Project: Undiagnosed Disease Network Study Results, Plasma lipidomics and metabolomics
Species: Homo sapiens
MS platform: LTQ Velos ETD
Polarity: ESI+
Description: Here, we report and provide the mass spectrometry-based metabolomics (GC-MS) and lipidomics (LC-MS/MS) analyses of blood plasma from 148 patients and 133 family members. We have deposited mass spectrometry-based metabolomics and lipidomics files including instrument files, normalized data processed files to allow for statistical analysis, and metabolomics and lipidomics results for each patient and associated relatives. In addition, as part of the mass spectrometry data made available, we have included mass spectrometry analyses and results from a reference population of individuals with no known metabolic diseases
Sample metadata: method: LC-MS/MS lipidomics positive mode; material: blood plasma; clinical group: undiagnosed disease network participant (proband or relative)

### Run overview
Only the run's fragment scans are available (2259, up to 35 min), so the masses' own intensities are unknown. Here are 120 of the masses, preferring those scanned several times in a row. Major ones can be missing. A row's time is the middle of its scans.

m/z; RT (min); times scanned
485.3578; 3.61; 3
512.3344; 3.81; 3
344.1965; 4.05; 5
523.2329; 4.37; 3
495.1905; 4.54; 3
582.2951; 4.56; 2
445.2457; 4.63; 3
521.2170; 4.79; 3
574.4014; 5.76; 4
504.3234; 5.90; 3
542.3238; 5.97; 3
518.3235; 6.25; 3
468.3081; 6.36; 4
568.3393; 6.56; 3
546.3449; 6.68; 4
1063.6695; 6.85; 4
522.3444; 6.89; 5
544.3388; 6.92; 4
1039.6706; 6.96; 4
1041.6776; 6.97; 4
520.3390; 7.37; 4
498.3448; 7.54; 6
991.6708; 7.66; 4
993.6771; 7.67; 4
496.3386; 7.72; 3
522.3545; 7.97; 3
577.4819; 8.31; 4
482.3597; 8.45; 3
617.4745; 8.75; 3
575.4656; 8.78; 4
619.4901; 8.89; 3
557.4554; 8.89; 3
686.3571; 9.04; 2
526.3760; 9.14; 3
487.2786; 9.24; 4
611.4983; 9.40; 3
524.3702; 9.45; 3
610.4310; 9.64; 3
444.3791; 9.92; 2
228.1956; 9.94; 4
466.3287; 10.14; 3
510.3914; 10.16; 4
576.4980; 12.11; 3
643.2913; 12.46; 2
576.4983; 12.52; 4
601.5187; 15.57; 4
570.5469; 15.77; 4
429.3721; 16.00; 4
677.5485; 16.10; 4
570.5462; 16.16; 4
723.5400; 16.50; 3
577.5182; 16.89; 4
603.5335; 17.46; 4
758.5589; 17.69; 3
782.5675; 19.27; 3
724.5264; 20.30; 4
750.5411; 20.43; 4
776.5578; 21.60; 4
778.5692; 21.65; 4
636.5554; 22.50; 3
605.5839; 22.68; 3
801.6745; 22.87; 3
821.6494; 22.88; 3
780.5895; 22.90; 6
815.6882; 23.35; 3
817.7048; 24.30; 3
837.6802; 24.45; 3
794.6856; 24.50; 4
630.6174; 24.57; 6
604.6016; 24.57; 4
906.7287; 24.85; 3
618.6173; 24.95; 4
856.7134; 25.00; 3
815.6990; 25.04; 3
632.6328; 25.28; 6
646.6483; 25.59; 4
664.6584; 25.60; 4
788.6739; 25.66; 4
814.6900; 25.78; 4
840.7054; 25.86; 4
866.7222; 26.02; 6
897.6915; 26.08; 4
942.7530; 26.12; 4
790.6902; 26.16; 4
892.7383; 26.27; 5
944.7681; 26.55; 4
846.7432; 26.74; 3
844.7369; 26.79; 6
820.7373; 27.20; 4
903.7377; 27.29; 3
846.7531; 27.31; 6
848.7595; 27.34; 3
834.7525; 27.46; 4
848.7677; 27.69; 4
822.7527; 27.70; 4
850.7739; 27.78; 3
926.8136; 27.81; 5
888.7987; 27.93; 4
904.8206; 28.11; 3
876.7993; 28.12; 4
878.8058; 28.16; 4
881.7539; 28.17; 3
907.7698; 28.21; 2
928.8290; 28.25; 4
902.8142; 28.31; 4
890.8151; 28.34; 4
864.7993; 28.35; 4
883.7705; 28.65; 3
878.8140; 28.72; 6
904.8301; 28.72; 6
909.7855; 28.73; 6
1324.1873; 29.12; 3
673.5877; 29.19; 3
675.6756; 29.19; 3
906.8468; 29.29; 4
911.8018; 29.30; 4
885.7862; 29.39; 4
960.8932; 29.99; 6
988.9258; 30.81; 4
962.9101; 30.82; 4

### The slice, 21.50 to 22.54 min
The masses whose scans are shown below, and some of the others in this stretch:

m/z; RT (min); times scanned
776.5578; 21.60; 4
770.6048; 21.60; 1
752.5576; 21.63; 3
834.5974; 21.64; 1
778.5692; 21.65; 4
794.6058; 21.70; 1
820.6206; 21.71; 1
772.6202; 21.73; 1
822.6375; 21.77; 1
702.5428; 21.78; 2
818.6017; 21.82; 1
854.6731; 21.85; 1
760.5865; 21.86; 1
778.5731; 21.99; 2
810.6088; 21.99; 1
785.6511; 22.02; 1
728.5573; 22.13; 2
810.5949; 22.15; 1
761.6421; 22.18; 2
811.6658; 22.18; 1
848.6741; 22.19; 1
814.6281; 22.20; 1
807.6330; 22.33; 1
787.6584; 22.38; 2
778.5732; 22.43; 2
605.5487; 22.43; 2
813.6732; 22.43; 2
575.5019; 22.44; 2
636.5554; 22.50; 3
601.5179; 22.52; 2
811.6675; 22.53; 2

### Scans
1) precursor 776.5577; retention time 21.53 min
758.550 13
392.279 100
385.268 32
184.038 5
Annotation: Ion formula probably C45H79NO7P+. This scan alone may not settle the call.
Fragment ions: 758.550 = C45H77NO6P+ loss of H2O | 392.279 = C23H38NO4+ | 184.038 = C4H11NO5P+

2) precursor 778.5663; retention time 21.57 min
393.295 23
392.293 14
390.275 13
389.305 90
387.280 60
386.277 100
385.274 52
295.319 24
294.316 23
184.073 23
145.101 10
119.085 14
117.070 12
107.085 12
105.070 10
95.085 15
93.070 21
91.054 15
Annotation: Low-mass fragments fit 145.101 C11H13+, 119.085 C9H11+, 117.070 C9H9+, 107.085 C8H11+, 105.070 C8H9+, 95.085 C7H11+, 93.070 C7H9+, 91.054 C7H7+.

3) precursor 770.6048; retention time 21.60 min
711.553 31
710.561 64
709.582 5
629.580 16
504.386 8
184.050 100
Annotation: Likely formula C44H85NO7P ([M]+, ion C44H85NO7P+).
Fragment ions: 711.553 = C41H78NO6P+• | 710.561 = C42H79O6P+•

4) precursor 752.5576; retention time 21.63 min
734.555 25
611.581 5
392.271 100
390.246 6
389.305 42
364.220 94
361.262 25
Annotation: Ion formula probably C43H79NO7P+. Likely class: Glycerophospholipids.
Fragment ions: 389.305 = C25H41O3+ | 361.262 = C22H35NO3+•

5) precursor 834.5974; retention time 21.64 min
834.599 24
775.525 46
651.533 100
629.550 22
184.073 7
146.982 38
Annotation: Ion formula probably C46H86NNaO8P+. Likely class: Glycerophospholipids.
Fragment ions: 834.599 = C46H86NNaO8P+ (precursor) | 775.525 = C43H77NaO8P+ loss of C3H9N | 629.550 = C41H73O4+ | 146.982 = C2H5NaO4P+

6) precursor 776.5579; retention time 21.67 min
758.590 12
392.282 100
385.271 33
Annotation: Ion formula probably C45H79NO7P+. Likely class: Glycerophospholipids.
Fragment ions: 385.271 = C18H42O6P+

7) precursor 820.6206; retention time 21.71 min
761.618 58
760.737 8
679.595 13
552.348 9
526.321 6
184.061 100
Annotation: Ion formula probably C48H87NO7P+.
Fragment ions: 761.618 = C47H86O5P+ loss of CHNO2 | 184.061 = C8H10NO4+

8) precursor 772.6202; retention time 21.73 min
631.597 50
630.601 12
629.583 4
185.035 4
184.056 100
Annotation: Ion formula probably C44H87NO7P+. This scan alone may not settle the call.

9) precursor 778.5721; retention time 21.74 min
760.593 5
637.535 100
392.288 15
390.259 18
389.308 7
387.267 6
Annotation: Ion formula probably C45H81NO7P+.

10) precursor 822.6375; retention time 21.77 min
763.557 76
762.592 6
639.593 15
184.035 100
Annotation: Ion formula probably C48H89NO7P+. This scan alone may not settle the call.

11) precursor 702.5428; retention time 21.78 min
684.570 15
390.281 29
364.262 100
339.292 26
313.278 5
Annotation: Likely formula C39H76NO7P ([M+H]+, ion C39H77NO7P+). Likely class: Glycerophospholipids.
Fragment ions: 339.292 = C24H37N+•

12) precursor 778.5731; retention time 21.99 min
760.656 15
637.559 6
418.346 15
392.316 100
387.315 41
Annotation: Likely the lipid PE O-40:6 (C45H80NO7P, [M+H]+). This scan alone may not settle the call.
Fragment ions: 392.316 = C24H42NO3+

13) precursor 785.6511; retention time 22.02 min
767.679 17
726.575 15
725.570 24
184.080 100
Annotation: Ion formula probably C45H90N2O6P+. This scan alone may not settle the call.

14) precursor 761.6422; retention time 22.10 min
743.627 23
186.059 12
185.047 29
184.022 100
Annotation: Ion formula probably C43H88N2O6P+. What was isolated is the M+2 isotope of that ion.

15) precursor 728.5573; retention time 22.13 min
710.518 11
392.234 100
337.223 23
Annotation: Ion formula probably C41H79NO7P+. This scan alone may not settle the call.
Fragment ions: 392.234 = C22H35NO3P+

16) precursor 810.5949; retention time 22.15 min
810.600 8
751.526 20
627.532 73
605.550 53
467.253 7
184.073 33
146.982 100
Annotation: Ion formula probably C44H86NNaO8P+. This scan alone may not settle the call.
Fragment ions: 810.600 = C44H86NNaO8P+ (precursor) | 751.526 = C41H77NaO8P+ loss of C3H9N | 605.550 = C39H73O4+ | 467.253 = C23H41NaO6P+ | 146.982 = C2H5NaO4P+

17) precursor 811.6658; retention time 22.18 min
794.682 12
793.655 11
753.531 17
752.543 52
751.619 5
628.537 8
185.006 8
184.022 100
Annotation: Ion formula probably C47H92N2O6P+. This scan alone may not settle the call.

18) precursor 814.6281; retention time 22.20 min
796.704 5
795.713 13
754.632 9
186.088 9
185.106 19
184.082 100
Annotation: Ion formula probably C46H89NO8P+. This scan alone may not settle the call.

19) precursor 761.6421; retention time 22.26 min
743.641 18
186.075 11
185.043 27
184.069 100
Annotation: Composition C43H88N2O6P+; not identified further. What was isolated is the M+2 isotope of that ion.

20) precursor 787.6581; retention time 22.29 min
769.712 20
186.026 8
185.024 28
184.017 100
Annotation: Ion formula probably C45H90N2O6P+. What was isolated is the M+2 isotope of that ion.

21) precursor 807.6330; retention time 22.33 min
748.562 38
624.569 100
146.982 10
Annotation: Tentatively the lipid SM 40:2;O2 (C45H89N2O6P, [M+Na]+).
Fragment ions: 748.562 = C42H80NNaO6P+ loss of C3H9N | 146.982 = C2H5NaO4P+

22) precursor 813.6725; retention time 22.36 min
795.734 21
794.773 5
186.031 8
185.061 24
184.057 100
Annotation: Ion formula probably C47H92N2O6P+. What was isolated is the M+2 isotope of that ion.

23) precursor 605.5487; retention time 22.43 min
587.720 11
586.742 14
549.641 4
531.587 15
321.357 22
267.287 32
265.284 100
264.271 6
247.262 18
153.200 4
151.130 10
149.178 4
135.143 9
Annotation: Composition C39H73O4+; not identified further. This scan alone may not settle the call.

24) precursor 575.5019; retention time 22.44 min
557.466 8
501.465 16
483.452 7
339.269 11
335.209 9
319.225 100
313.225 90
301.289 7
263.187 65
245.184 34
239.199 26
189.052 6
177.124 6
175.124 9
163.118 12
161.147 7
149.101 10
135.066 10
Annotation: Ion formula probably C37H67O4+. This scan alone may not settle the call.

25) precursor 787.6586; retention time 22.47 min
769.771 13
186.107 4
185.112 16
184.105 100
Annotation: Ion formula probably C45H90N2O6P+. What was isolated is the M+2 isotope of that ion.

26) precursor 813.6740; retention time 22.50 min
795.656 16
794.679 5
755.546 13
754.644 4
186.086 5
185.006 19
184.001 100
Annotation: Ion formula probably C47H92N2O6P+. What was isolated is the M+2 isotope of that ion.

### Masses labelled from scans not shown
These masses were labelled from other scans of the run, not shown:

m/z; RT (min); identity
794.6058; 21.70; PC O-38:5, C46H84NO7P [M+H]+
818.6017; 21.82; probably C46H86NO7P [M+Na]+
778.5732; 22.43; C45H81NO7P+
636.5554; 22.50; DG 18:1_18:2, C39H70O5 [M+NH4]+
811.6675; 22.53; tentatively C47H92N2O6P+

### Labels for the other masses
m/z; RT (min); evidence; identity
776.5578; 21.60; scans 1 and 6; tentatively C45H79NO7P+
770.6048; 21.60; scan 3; probably C44H85NO7P [M]+
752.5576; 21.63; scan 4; tentatively C43H79NO7P+
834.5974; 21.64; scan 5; tentatively C46H86NNaO8P+
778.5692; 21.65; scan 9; tentatively C45H81NO7P+
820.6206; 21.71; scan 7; tentatively C48H87NO7P+
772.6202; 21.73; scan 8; tentatively C44H87NO7P+
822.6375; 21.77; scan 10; tentatively C48H89NO7P+
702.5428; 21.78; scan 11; probably C39H76NO7P [M+H]+
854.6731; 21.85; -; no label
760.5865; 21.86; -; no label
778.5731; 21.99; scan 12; likely PE O-40:6, C45H80NO7P [M+H]+
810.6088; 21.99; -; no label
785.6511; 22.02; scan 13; tentatively C45H90N2O6P+
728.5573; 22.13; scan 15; tentatively C41H79NO7P+
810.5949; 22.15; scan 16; tentatively C44H86NNaO8P+
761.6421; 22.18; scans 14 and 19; perhaps an isotope peak of C43H88N2O6P+
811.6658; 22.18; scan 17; tentatively C47H92N2O6P+
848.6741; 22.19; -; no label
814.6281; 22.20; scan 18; tentatively C46H89NO8P+
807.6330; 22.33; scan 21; tentatively SM 40:2;O2, C45H89N2O6P [M+Na]+
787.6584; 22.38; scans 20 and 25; perhaps an isotope peak of C45H90N2O6P+
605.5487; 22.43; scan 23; probably C39H73O4+
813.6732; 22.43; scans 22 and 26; perhaps an isotope peak of C47H92N2O6P+
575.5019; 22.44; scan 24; tentatively C37H67O4+
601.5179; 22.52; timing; probably [M+H-H2O]+ of the molecule that gives 636.5554 (DG 18:1_18:2)

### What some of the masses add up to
- At 22.50 min, 2 masses probably come from one molecule, DG 18:1_18:2 (C39H70O5): 636.5554 [M+NH4]+ and 601.5179 [M+H-H2O]+.